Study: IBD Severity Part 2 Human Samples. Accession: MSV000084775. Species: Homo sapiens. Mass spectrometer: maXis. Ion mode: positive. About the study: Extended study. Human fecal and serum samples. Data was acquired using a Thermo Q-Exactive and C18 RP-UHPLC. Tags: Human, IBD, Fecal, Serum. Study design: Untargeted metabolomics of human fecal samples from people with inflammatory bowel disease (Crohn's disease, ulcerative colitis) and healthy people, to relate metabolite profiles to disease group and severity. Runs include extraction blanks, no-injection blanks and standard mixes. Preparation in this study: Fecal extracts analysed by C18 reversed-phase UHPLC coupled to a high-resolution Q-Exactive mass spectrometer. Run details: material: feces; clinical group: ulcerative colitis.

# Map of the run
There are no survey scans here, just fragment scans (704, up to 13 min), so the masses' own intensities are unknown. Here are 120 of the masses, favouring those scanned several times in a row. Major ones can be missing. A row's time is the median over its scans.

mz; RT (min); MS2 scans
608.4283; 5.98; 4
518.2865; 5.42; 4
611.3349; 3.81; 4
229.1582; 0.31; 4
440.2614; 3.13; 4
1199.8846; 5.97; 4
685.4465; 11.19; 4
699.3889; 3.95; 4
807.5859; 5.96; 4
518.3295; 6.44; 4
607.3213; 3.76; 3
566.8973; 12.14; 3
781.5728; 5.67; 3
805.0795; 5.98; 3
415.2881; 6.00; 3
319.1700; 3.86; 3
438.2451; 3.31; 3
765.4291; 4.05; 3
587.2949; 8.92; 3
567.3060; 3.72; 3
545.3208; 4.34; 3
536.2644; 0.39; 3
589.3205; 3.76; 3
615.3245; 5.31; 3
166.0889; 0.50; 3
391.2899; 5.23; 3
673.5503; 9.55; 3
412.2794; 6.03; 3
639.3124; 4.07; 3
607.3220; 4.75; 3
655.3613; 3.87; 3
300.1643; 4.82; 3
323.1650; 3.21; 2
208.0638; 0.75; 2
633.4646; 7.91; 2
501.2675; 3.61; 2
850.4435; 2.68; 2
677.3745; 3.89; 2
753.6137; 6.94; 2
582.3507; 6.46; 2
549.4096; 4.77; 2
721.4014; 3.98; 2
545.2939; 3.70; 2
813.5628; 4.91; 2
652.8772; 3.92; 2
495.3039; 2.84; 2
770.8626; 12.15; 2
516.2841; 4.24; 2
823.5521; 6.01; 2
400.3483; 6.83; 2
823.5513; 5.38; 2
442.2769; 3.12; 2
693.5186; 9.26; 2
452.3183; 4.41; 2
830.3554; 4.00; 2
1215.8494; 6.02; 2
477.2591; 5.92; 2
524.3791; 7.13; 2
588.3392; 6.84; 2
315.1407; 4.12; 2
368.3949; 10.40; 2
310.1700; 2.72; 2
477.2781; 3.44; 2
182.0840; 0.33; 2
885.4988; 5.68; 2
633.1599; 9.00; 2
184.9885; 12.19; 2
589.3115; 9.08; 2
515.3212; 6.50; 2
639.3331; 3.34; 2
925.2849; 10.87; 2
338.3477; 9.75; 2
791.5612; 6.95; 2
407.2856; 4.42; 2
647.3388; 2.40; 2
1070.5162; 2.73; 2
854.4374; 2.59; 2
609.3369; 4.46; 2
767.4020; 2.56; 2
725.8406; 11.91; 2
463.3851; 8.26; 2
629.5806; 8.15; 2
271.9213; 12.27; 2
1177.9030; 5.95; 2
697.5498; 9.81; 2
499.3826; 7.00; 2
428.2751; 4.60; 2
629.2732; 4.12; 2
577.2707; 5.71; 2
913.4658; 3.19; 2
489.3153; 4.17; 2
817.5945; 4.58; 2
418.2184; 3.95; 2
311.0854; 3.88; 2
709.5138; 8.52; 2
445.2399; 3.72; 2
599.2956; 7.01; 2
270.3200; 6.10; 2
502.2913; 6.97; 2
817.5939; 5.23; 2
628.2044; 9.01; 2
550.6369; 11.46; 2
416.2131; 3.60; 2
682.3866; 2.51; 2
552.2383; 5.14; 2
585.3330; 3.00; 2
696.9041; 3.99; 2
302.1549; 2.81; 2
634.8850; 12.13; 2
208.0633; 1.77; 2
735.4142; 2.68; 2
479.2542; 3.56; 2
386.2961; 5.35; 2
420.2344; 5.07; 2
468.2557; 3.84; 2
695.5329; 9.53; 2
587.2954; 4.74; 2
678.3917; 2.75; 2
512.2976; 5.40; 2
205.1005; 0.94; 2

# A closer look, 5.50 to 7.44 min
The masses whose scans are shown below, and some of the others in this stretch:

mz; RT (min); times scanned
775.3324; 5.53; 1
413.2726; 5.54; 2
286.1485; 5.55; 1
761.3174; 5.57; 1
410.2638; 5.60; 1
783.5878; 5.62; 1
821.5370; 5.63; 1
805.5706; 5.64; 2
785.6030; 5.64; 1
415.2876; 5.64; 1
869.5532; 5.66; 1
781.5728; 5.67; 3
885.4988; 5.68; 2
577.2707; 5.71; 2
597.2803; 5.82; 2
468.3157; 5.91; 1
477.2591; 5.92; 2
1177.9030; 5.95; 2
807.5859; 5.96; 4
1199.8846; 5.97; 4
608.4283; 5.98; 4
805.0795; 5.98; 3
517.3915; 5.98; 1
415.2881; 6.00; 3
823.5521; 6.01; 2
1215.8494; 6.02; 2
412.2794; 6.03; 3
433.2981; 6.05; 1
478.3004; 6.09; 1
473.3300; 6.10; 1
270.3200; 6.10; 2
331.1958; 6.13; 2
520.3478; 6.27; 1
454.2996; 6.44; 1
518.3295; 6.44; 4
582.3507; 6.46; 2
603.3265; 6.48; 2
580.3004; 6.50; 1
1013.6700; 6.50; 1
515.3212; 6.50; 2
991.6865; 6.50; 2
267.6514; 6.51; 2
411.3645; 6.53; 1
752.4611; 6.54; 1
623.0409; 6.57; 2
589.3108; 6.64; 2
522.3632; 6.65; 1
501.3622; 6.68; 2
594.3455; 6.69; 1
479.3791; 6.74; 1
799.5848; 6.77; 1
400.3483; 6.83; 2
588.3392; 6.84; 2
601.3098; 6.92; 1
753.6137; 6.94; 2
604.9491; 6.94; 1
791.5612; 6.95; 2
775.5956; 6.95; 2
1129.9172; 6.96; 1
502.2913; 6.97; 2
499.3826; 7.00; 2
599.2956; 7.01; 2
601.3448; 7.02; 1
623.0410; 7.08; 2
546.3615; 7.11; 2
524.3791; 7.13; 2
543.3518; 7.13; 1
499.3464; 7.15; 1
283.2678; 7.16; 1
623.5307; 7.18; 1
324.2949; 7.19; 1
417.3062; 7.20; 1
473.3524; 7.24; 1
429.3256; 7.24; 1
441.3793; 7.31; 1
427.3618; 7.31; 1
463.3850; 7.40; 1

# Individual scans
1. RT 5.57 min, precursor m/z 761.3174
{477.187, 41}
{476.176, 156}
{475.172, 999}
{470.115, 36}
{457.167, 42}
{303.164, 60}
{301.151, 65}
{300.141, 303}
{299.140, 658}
Best ion formula, uncertain: C39H45N4O12+. Confidence 0.69.
Peak formulas, by exact mass:
  303.164 = C12H23N4O5+

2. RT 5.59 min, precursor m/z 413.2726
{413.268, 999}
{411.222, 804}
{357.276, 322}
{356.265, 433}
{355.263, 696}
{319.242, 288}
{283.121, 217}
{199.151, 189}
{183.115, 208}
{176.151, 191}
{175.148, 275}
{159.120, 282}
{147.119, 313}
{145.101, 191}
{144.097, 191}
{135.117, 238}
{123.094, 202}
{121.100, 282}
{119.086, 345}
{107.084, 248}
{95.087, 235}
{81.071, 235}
Best ion formula, uncertain: C24H38NaO4+. Another ion of the same compound would help confirm this. Confidence 0.75.
Peak formulas, by exact mass:
  413.268 = precursor
  319.242 = C24H31+
  175.148 = C13H19+
  145.101 = C11H13+
  135.117 = C10H15+
  119.086 = C9H11+
  81.071 = C6H9+

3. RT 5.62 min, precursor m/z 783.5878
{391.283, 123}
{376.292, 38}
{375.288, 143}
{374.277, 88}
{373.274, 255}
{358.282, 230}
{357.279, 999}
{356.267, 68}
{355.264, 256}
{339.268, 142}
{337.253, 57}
[M+H]+ of C48H78O8; a weak lead is CC(CCC(=O)O)C1CCC2C3C(O)CC4CC(OC(=O)CCC(C)C5CCC6C7C(O)CC8CC(O)CCC8(C)C7CC(O)C56C)CCC4(C)C3CCC12C or something close to it. Confidence 0.51.
Ranked candidates for C48H78O8 [M+H]+:
  21% CC(CCC(=O)O)C1CCC2C3C(O)CC4CC(OC(=O)CCC(C)C5CCC6C7C(O)CC8CC(O)CCC8(C)C7CC(O)C56C)CCC4(C)C3CCC12C
  10% CC(CCC(=O)OC1CCC2(C)C(C1)CC(O)C1C2CC(O)C2(C)C(C(C)CCC(=O)O)CCC12)C1CCC2C3CCC4CC(O)CCC4(C)C3CC(O)C12C
  7% CC(CCC(=O)OC1CCC2(C)C(C1)CC(O)C1C2CC(O)C2(C)C(C(C)CCC(=O)O)CCC12)C1CCC2C3C(O)CC4CC(O)CCC4(C)C3CCC12C
  62% not listed
Peak formulas, by exact mass:
  391.283 = C24H39O4+
  375.288 = C24H39O3+
  373.274 = C24H37O3+
  357.279 = C24H37O2+
  355.264 = C24H35O2+
  339.268 = C24H35O+

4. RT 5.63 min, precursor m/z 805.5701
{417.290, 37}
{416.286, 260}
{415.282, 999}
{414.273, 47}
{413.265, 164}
Comes out with scan 3, and together they fit one molecule, C48H78O8, as [M+H]+ there and [M+Na]+ here. That would make the ion C48H78NaO8+.
Ranked candidates for C48H78O8 [M+Na]+:
  13% CC(CCC(=O)OC1CCC2(C)C(C1)CC(O)C1C2CC(O)C2(C)C(C(C)CCC(=O)O)CCC12)C1CCC2C3CCC4CC(O)CCC4(C)C3CC(O)C12C
  11% CC(CCC(=O)OC1CCC2(C)C(C1)CC(O)C1C2CC(O)C2(C)C(C(C)CCC(=O)O)CCC12)C1CCC2C3C(O)CC4CC(O)CCC4(C)C3CCC12C
  76% not listed

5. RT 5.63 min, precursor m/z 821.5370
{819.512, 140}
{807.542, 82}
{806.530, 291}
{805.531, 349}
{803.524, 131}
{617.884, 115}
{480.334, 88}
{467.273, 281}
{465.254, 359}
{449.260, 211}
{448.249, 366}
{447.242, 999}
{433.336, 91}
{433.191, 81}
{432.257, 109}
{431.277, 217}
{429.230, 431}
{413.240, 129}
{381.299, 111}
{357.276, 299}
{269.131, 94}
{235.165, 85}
[M+K]+ of C48H78O8; a weak lead is CC(CCC(=O)O)C1CCC2C3C(O)CC4CC(OC(=O)CCC(C)C5CCC6C7C(O)CC8CC(O)CCC8(C)C7CC(O)C56C)CCC4(C)C3CCC12C or something close to it. Another ion of the same compound would help confirm this. Confidence 0.50.
Peak formulas, by exact mass:
  803.524 = C48H76KO7+ (loss of H2O)
  465.254 = C24H42KO6+
  447.242 = C31H36K+
  429.230 = C25H33O6+
  413.240 = C24H38KO3+
  381.299 = C23H41O4+
  357.276 = C24H37O2+
  235.165 = C15H23O2+

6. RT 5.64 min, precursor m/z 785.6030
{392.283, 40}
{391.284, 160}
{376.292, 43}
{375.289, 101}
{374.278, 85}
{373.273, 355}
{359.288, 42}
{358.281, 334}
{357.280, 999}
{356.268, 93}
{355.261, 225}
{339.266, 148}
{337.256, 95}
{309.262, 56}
Best ion formula, uncertain: C48H81O8+. This scan alone may not settle the call. Confidence 0.87.
Peak formulas, by exact mass:
  391.284 = C24H39O4+
  375.289 = C24H39O3+
  373.273 = C24H37O3+
  357.280 = C24H37O2+
  355.261 = C24H35O2+
  339.266 = C24H35O+
  337.256 = C17H37O6+

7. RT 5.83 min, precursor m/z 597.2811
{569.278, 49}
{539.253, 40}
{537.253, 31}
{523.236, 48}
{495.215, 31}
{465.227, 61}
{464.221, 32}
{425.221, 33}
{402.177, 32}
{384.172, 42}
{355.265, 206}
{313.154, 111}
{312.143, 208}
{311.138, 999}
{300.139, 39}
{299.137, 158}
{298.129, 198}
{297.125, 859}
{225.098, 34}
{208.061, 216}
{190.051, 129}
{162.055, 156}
C34H37N4O6+; most likely C34H36N4O6 as [M+H]+. No structure assigned. Confidence 0.87. Likely class: Tetrapyrroles and derivatives.
Ranked candidates for C34H36N4O6 [M+H]+:
  5% C=CC1=C(C)C(C=c2[nH]c(=Cc3[nH]c(C=C4NC(=O)C(C)=C4C=C)c(C)c3CCC(=O)O)c(CCC(=O)OC)c2C)=NC1=O (in silico)
  5% C=CC1=C(C)C(C=c2[nH]c(=Cc3[nH]c(C=C4NC(=O)C(C)=C4C=C)c(C)c3CCC(=O)OC)c(CCC(=O)O)c2C)=NC1=O (in silico)
  90% not listed
Peak formulas, by exact mass:
  569.278 = C33H37N4O5+ (loss of CO)
  539.253 = C33H35N2O5+ (loss of CH2N2O)
  523.236 = C31H31N4O4+ (loss of C3H6O2)
  465.227 = C29H29N4O2+ (loss of C5H8O4)
  299.137 = C17H19N2O3+
  208.061 = C10H10NO4+
  190.051 = C10H8NO3+
  162.055 = C9H8NO2+

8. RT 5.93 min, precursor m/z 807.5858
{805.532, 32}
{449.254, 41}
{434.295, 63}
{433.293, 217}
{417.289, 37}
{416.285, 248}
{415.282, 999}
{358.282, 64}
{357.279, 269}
Best ion formula, uncertain: C48H80NaO8+. This scan alone may not settle the call. Confidence 0.57.
Ranked candidates for C24H40O4 [2M+Na]+:
  10% ChenoDeoxyCholic acid, CC(CCC(=O)O)C1CCC2C3C(O)CC4CC(O)CCC4(C)C3CCC12C
  4% Hyodeoxycholic acid, CC(CCC(=O)O)C1CCC2C3CC(O)C4CC(O)CCC4(C)C3CCC12C
  3% CC(CCC(=O)O)C1CCC2C3CCC4CC(O)CCC4(C)C3C(O)CC12C
  83% not listed
Peak formulas, by exact mass:
  449.254 = C25H37O7+
  357.279 = C24H37O2+

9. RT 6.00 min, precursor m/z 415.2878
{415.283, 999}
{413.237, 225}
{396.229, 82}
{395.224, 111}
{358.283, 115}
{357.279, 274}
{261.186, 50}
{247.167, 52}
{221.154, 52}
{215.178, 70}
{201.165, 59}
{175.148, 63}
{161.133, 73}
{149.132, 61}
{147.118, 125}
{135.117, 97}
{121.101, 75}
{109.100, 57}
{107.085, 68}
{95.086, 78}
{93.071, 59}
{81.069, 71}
Likely ChenoDeoxyCholic acid, CC(CCC(=O)O)C1CCC2C3C(O)CC4CC(O)CCC4(C)C3CCC12C or a close isomer (C24H40O4, [M+Na]+). Confidence 0.82. Likely class: Steroids and steroid derivatives. This scan alone may not settle the call.
Peak formulas, by exact mass:
  415.283 = precursor
  357.279 = C24H37O2+
  261.186 = C17H25O2+ (loss of C7H15NaO2)
  221.154 = C14H21O2+ (loss of C10H19NaO2)
  201.165 = C15H21+
  175.148 = C13H19+
  161.133 = C12H17+
  149.132 = C11H17+
  147.118 = C11H15+
  135.117 = C10H15+
  121.101 = C9H13+
  107.085 = C8H11+
  95.086 = C7H11+
  93.071 = C7H9+
  81.069 = C6H9+

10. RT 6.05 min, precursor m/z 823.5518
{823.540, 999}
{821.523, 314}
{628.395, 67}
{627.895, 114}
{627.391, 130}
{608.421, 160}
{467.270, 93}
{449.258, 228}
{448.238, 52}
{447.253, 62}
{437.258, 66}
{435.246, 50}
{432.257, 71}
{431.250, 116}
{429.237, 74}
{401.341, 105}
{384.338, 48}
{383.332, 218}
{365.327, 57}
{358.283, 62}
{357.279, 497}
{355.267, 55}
Best ion formula, uncertain: C48H80KO8+. Another ion of the same compound would help confirm this. Confidence 0.71.
Peak formulas, by exact mass:
  823.540 = precursor
  467.270 = C24H44KO6+
  449.258 = C31H38K+
  437.258 = C30H38K+
  431.250 = C24H40KO4+
  401.341 = C27H45O2+
  383.332 = C27H43O+
  357.279 = C24H37O2+

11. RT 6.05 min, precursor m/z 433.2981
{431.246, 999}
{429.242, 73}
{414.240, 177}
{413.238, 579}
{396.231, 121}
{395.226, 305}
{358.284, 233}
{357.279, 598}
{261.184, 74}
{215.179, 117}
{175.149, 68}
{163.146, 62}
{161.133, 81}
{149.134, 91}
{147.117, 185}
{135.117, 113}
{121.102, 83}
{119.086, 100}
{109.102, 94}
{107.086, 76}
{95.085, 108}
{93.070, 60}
Best ion formula, uncertain: C24H42NaO5+. Another ion of the same compound would help confirm this. Some main peaks are unassigned, so the spectrum may be mixed.

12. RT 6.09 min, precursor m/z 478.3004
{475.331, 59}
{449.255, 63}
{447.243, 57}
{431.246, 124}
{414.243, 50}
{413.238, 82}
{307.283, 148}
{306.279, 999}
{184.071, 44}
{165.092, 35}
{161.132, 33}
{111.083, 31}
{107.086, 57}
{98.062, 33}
C23H45NO7P+; most likely C23H44NO7P as [M+H]+. No structure assigned. This scan alone may not settle the call. Confidence 0.72.
Ranked candidates for C23H44NO7P [M+H]+:
  47% GP-NAE 18:2, CCCCCC=CCC=CCCCCCCCC(=O)NCCOP(=O)(O)OCC(O)CO
  53% not listed
Peak formulas, by exact mass:
  447.243 = C22H40O7P+ (loss of CH5N)
  306.279 = C20H36NO+ (loss of C3H9O6P)
  184.071 = C5H15NO4P+
  107.086 = C8H11+

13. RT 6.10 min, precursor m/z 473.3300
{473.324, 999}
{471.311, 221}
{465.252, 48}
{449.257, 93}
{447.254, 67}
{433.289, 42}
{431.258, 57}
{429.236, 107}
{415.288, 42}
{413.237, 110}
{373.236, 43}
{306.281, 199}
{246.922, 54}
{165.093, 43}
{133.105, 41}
Best ion formula, uncertain: C27H46NaO5+. This scan alone may not settle the call.

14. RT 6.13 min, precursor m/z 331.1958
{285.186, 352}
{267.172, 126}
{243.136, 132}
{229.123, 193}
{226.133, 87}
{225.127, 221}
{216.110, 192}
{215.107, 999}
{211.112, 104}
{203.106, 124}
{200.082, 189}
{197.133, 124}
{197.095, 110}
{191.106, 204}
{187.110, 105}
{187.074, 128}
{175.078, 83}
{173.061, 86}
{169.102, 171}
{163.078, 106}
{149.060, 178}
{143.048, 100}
Tentatively Carnosol, CC(C)c1cc2c(c(O)c1O)C13CCCC(C)(C)C1CC2OC3=O (C20H26O4, [M+H]+). Confidence 0.61. Likely class: Prenol lipids.
Ranked candidates for C20H26O4 [M+H]+:
  61% Carnosol, CC(C)c1cc2c(c(O)c1O)C13CCCC(C)(C)C1CC2OC3=O
  5% CC(C)c1cc2c(c(O)c1O)C1C3CCC(C)(C)C1CC2OC3=O
  4% CC(C)c1cc(O)c2c(c1O)C1CC3C(C)(C)CCCC23C(=O)O1
  3% CC(C)C1=CC(=O)C2=C(CCC3C(C)(C)CCCC23C(=O)O)C1=O
  27% not listed
Peak formulas, by exact mass:
  285.186 = C19H25O2+ (loss of CH2O2)
  267.172 = C19H23O+ (loss of CH2O2 + H2O)
  243.136 = C16H19O2+ (loss of C4H8O2)
  229.123 = C15H17O2+ (loss of C5H10O2)
  225.127 = C16H17O+ (loss of C4H10O3)
  215.107 = C14H15O2+ (loss of C6H12O2)
  211.112 = C15H15O+ (loss of C5H12O3)
  203.106 = C13H15O2+ (loss of C7H12O2)
  197.133 = C15H17+ (loss of C5H10O4)
  197.095 = C14H13O+ (loss of C6H14O3)
  191.106 = C12H15O2+ (loss of C8H12O2)
  187.110 = C13H15O+ (loss of C7H12O3)
  187.074 = C12H11O2+ (loss of C8H16O2)
  173.061 = C11H9O2+ (loss of C9H18O2)
  169.102 = C13H13+ (loss of C7H14O4)
  149.060 = C9H9O2+ (loss of C11H18O2)
  143.048 = C10H7O+ (loss of C10H20O3)

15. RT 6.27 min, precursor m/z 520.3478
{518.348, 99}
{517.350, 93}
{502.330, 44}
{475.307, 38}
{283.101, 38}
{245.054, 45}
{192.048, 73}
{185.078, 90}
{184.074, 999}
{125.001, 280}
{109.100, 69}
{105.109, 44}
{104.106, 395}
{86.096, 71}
C26H51NO7P+; most likely C26H50NO7P as [M+H]+. No structure assigned. Confidence 0.95. Likely class: Glycerophospholipids.
Peak formulas, by exact mass:
  502.330 = C26H49NO6P+ (loss of H2O)
  245.054 = C10H14O5P+
  125.001 = C2H6O4P+
  109.100 = C8H13+
  104.106 = C5H14NO+
  86.096 = C5H12N+

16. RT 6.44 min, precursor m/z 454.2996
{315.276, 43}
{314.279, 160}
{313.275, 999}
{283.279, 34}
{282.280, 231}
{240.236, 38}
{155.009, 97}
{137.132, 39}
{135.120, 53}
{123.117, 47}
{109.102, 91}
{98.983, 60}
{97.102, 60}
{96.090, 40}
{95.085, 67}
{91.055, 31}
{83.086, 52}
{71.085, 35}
Probably LPE 16:0, C21H44NO7P, as [M+H]+. Confidence 0.81.
Peak formulas, by exact mass:
  313.275 = C19H37O3+ (loss of C2H8NO4P)
  282.280 = C18H36NO+ (loss of C3H9O6P)
  155.009 = C3H8O5P+
  123.117 = C9H15+
  109.102 = C8H13+
  98.983 = H4O4P+
  97.102 = C7H13+
  95.085 = C7H11+
  83.086 = C6H11+

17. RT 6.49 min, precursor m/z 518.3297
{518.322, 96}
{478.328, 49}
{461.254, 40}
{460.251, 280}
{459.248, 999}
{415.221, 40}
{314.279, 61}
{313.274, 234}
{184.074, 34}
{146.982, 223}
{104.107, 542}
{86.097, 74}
[M+Na]+ of LPC 16:0, C24H50NO7P. Confidence 0.96.
Peak formulas, by exact mass:
  518.322 = precursor
  459.248 = C21H41NaO7P+ (loss of C3H9N)
  313.274 = C19H37O3+
  104.107 = C5H14NO+
  86.097 = C5H12N+

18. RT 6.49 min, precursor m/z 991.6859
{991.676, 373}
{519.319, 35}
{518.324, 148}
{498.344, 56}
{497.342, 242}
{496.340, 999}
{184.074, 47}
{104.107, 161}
Appears at about the same time as scan 17, and the two masses fit one molecule, C24H50NO7P, as [M+Na]+ there and [2M+H]+ here. So this ion is probably C48H101N2O14P2+.
Peak formulas, by exact mass:
  991.676 = precursor
  104.107 = C5H14NO+

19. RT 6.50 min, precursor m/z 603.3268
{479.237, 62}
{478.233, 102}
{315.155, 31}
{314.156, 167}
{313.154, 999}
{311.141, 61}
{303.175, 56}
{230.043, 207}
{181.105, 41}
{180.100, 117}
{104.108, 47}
Best ion formula, uncertain: C34H43N4O6+. This scan alone may not settle the call. Confidence 0.76.
Peak formulas, by exact mass:
  479.237 = C29H35O6+ (loss of C5H8N4)
  230.043 = C12H8NO4+
  104.108 = C5H14NO+

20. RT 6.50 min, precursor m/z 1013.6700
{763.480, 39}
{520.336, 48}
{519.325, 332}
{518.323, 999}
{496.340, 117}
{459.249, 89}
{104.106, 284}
Elutes with scan 17, and the two masses fit one molecule, C24H50NO7P, as [M+Na]+ there and [2M+Na]+ here. That would make the ion C48H100N2NaO14P2+.
Peak formulas, by exact mass:
  104.106 = C5H14NO+

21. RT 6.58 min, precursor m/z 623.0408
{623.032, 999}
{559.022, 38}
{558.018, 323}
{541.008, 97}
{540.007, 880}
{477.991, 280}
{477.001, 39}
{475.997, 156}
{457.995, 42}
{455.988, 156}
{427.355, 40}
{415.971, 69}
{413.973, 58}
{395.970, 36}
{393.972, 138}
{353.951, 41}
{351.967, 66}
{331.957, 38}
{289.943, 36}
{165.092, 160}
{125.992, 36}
Likely inorganic or metal-containing ion. This scan alone may not settle the call. Confidence 0.77.

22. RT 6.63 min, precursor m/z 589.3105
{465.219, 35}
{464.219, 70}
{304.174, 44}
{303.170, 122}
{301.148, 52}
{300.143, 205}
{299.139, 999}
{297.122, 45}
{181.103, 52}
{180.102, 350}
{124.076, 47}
[M+H]+ of C33H40N4O6; a weak lead is C=CC1=C(C)C(Cc2[nH]c(Cc3[nH]c(C=C4NC(=O)C(C)=C4CC)c(C)c3CCC(=O)O)c(CCC(=O)O)c2C)NC1=O or something close to it. Confidence 0.51. Likely class: Tetrapyrroles and derivatives.
Peak formulas, by exact mass:
  297.122 = C17H17N2O3+
  180.102 = C10H14NO2+
  124.076 = C7H10NO+

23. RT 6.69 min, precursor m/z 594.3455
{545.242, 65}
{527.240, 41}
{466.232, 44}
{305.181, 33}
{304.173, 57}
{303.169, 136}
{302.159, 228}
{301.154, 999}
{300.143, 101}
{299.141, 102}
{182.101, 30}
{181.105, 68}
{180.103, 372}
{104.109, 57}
Best ion formula, uncertain: C33H45N4O6+. The selected precursor is its M+1 isotope peak. Confidence 0.58.

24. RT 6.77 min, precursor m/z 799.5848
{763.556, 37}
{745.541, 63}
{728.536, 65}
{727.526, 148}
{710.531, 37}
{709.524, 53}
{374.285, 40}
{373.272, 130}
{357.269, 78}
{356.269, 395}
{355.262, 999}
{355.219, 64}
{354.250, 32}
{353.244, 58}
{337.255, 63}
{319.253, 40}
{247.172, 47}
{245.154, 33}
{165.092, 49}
Best ion formula, uncertain: C48H79O9+. This scan alone may not settle the call. Confidence 0.63.
Ranked candidates for C48H78O9 [M+H]+:
  21% CC(CCC(=O)OC1CCC2(C)C(C1)CC(O)C1C2CC(O)C2(C)C(C(C)CCC(=O)O)CCC12)C1CCC2C3C(O)CC4CC(O)CCC4(C)C3CC(O)C12C
  18% CC(CCC(=O)OC(=O)CCC(C)C1CCC2C3C(O)CC4CC(O)CCC4(C)C3CC(O)C12C)C1CCC2C3C(O)CC4CC(O)CCC4(C)C3CC(O)C12C
  61% not listed
Peak formulas, by exact mass:
  745.541 = C48H73O6+ (loss of 3 H2O)
  727.526 = C48H71O5+
  709.524 = C41H73O9+ (loss of C7H6)
  373.272 = C24H37O3+
  355.262 = C24H35O2+
  353.244 = C24H33O2+
  337.255 = C17H37O6+
  165.092 = C10H13O2+

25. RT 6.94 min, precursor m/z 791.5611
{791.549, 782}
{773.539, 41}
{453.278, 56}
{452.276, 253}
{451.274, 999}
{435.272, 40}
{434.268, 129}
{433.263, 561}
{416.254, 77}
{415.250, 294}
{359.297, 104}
The ion is C48H80KO6+. Another ion of the same compound would help confirm this.

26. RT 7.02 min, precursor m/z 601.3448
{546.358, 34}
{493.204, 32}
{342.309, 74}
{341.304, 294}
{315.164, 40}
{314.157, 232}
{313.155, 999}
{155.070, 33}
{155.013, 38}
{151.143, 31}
Probably LPI 18:0, C27H53O12P, as [M+H]+. Confidence 0.80.
Peak formulas, by exact mass:
  341.304 = C21H41O3+
  315.164 = C12H27O9+

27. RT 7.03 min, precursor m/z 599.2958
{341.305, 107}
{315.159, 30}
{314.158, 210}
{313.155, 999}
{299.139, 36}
C34H39N4O6+; most likely C34H38N4O6 as [M+H]+. No structure assigned. Confidence 0.92. Likely class: Tetrapyrroles and derivatives.
Ranked candidates for C34H38N4O6 [M+H]+:
  21% C=CC1=C(C)C(=Cc2[nH]c(Cc3[nH]c(C=C4NC(=O)C(C)=C4C=C)c(C)c3CCC(=O)O)c(CCC(=O)OC)c2C)NC1=O
  7% C=CC1=C(C)C(=Cc2[nH]c(Cc3[nH]c(C=C4NC(=O)C(C)=C4C=C)c(C)c3CCC(=O)OC)c(CCC(=O)O)c2C)NC1=O
  7% C=CC1=C(C)C(=O)NC1=Cc1[nH]c(Cc2[nH]c(C=C3NC(=O)C(C)=C3C=C)c(C)c2CCC(=O)OC)c(CCC(=O)O)c1C
  6% COc1cc(-c2ccc(N(C)CCN(C)c3ccc(-c4cc(OC)c(C(C)=O)c(OC)c4)nc3)cn2)cc(OC)c1C(C)=O
  4% C=CC1=C(C)C(=Cc2[nH]c(Cc3[nH]c(C=C4NC(=O)C(C=C)=C4C)c(C)c3CCC(=O)OC)c(CCC(=O)O)c2C)NC1=O
  55% not listed

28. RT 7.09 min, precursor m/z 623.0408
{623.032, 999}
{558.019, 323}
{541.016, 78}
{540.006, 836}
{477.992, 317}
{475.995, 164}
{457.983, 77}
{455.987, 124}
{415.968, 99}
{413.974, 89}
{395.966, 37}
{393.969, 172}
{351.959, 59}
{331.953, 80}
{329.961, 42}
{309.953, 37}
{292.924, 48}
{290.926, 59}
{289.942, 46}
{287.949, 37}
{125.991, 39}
Likely inorganic or metal-containing ion. This scan alone may not settle the call. Confidence 0.78.

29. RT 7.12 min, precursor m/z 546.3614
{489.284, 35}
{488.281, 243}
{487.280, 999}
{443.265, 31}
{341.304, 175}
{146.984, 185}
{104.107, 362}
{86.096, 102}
Probably LPC 18:0, C26H54NO7P, as [M+Na]+. Another ion of the same compound would help confirm this. Confidence 0.81.
Peak formulas, by exact mass:
  487.280 = C23H45NaO7P+ (loss of C3H9N)
  341.304 = C21H41O3+
  146.984 = C4H4O4P+
  104.107 = C5H14NO+
  86.096 = C5H12N+

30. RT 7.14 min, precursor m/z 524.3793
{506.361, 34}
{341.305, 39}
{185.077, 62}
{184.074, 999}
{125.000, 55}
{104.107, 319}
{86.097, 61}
Elutes with scan 29, and the two masses fit one molecule, C26H54NO7P, as [M+Na]+ there and [M+H]+ here. That would make the ion C26H55NO7P+.
Peak formulas, by exact mass:
  125.000 = C2H6O4P+
  104.107 = C5H14NO+
  86.097 = C5H12N+

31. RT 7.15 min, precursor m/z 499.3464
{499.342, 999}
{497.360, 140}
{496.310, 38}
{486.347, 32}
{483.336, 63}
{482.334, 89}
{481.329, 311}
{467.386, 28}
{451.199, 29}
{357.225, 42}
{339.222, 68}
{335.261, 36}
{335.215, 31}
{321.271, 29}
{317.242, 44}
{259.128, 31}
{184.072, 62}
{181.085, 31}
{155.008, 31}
Best ion formula, uncertain: C29H48NaO5+. This scan alone may not settle the call.

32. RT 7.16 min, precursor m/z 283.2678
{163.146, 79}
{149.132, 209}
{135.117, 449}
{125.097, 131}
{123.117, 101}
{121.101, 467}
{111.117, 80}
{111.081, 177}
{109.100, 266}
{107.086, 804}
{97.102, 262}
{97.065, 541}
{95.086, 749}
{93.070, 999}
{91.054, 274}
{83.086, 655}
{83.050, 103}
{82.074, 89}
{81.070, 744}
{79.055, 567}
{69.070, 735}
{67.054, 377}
Probably FA 18:1, C18H34O2, as [M+H]+. This scan alone may not settle the call. Confidence 0.76.
Peak formulas, by exact mass:
  149.132 = C11H17+
  135.117 = C10H15+
  125.097 = C8H13O+ (loss of C10H22O)
  123.117 = C9H15+ (loss of C9H20O2)
  121.101 = C9H13+
  111.117 = C8H15+ (loss of C10H20O2)
  111.081 = C7H11O+ (loss of C11H24O)
  109.100 = C8H13+ (loss of C10H22O2)
  107.086 = C8H11+
  97.102 = C7H13+ (loss of C11H22O2)
  97.065 = C6H9O+ (loss of C12H26O)
  95.086 = C7H11+ (loss of C11H24O2)
  93.070 = C7H9+
  91.054 = C7H7+
  83.086 = C6H11+
  83.050 = C5H7O+
  81.070 = C6H9+
  79.055 = C6H7+
  69.070 = C5H9+
  67.054 = C5H7+

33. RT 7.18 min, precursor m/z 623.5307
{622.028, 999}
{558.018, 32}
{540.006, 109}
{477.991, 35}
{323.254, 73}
The ion is C36H72NaO6+. This scan alone may not settle the call. Some main peaks are unassigned, so the spectrum may be mixed.

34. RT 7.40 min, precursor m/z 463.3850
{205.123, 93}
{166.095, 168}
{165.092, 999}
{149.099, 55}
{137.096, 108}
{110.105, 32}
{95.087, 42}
Best ion formula, uncertain: C29H51O4+. Another ion of the same compound would help confirm this.

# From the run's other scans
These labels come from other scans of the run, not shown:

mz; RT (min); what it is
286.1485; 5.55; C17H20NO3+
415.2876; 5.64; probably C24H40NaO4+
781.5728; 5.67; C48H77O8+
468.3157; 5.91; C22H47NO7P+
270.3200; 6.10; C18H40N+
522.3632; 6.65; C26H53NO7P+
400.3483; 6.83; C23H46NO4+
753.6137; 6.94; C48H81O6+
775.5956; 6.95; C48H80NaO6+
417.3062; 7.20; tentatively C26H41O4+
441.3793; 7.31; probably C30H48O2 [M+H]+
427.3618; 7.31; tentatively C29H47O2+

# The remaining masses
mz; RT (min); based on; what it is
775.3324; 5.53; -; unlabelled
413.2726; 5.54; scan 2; tentatively C24H38NaO4+
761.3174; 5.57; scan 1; tentatively C39H45N4O12+
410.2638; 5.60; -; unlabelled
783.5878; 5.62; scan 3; tentatively CC(CCC(=O)O)C1CCC2C3C(O)CC4CC(OC(=O)CCC(C)C5CCC6C7C(O)CC8CC(O)CCC8(C)C7CC(O)C56C)CCC4(C)C3CCC12C or an isomer, C48H78O8 [M+H]+
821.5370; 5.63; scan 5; tentatively CC(CCC(=O)O)C1CCC2C3C(O)CC4CC(OC(=O)CCC(C)C5CCC6C7C(O)CC8CC(O)CCC8(C)C7CC(O)C56C)CCC4(C)C3CCC12C or an isomer, C48H78O8 [M+K]+
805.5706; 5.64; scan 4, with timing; probably [M+Na]+ of the molecule that gives 783.5878 (C48H78O8)
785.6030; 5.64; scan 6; tentatively C48H81O8+
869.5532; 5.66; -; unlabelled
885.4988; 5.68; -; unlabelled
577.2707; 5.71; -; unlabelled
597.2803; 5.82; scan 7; probably C34H36N4O6 [M+H]+
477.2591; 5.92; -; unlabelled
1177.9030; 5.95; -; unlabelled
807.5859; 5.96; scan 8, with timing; probably [2M+Na]+ of the molecule that gives 415.2881 (likely ChenoDeoxyCholic acid or an isomer)
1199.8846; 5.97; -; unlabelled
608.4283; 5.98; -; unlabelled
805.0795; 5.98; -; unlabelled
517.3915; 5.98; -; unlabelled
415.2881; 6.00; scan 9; likely ChenoDeoxyCholic acid or an isomer, C24H40O4 [M+Na]+
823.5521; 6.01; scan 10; tentatively C48H80KO8+
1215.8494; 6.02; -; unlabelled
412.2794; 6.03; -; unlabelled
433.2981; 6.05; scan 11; tentatively C24H42NaO5+ (the spectrum may be mixed)
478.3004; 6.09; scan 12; probably C23H44NO7P [M+H]+
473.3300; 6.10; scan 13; tentatively C27H46NaO5+
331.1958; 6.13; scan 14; tentatively Carnosol, C20H26O4 [M+H]+
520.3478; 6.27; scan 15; probably C26H50NO7P [M+H]+
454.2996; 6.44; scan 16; likely LPE 16:0, C21H44NO7P [M+H]+
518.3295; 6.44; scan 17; LPC 16:0, C24H50NO7P [M+Na]+
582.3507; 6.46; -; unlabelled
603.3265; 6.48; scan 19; tentatively C34H43N4O6+
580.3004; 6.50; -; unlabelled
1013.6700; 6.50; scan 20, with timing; probably [2M+Na]+ of the molecule that gives 518.3295 (LPC 16:0)
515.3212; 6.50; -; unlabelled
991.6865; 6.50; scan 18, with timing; probably [2M+H]+ of the molecule that gives 518.3295 (LPC 16:0)
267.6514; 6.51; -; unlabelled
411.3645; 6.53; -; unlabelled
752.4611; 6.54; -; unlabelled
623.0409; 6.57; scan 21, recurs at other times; probably an inorganic or metal-containing ion (perhaps background, or a peak's tail)
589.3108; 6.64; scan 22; tentatively C=CC1=C(C)C(Cc2[nH]c(Cc3[nH]c(C=C4NC(=O)C(C)=C4CC)c(C)c3CCC(=O)O)c(CCC(=O)O)c2C)NC1=O or an isomer, C33H40N4O6 [M+H]+
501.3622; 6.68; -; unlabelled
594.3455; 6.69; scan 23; perhaps an isotope peak of C33H45N4O6+
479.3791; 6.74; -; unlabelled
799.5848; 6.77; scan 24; tentatively C48H79O9+
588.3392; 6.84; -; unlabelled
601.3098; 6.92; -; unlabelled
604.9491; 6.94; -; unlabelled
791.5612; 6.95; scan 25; probably C48H80KO6+
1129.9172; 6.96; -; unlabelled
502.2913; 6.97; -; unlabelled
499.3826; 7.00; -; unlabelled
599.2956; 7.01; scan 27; probably C34H38N4O6 [M+H]+
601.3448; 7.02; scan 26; likely LPI 18:0, C27H53O12P [M+H]+
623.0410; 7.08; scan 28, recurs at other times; probably an inorganic or metal-containing ion (perhaps background, or a peak's tail)
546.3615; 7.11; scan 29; likely LPC 18:0, C26H54NO7P [M+Na]+
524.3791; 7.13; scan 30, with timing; probably [M+H]+ of the molecule that gives 546.3615 (likely LPC 18:0)
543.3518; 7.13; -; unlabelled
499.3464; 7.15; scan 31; tentatively C29H48NaO5+
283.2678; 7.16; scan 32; likely FA 18:1, C18H34O2 [M+H]+
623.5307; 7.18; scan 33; probably C36H72NaO6+ (the spectrum may be mixed)
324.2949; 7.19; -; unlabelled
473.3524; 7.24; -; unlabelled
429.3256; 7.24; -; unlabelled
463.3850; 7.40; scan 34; tentatively C29H51O4+

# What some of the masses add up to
- At 5.62 min, 2 masses probably come from one molecule, tentatively CC(CCC(=O)O)C1CCC2C3C(O)CC4CC(OC(=O)CCC(C)C5CCC6C7C(O)CC8CC(O)CCC8(C)C7CC(O)C56C)CCC4(C)C3CCC12C or an isomer (C48H78O8): 783.5878 [M+H]+ and 805.5706 [M+Na]+.
- At 6.00 min, 2 masses probably come from one molecule, likely ChenoDeoxyCholic acid or an isomer (C24H40O4): 415.2881 [M+Na]+ and 807.5859 [2M+Na]+.
- At 6.44 min, 3 masses probably come from one molecule, LPC 16:0 (C24H50NO7P): 518.3295 [M+Na]+, 991.6865 [2M+H]+ and 1013.6700 [2M+Na]+.
- At 7.11 min, 2 masses probably come from one molecule, likely LPC 18:0 (C26H54NO7P): 546.3615 [M+Na]+ and 524.3791 [M+H]+.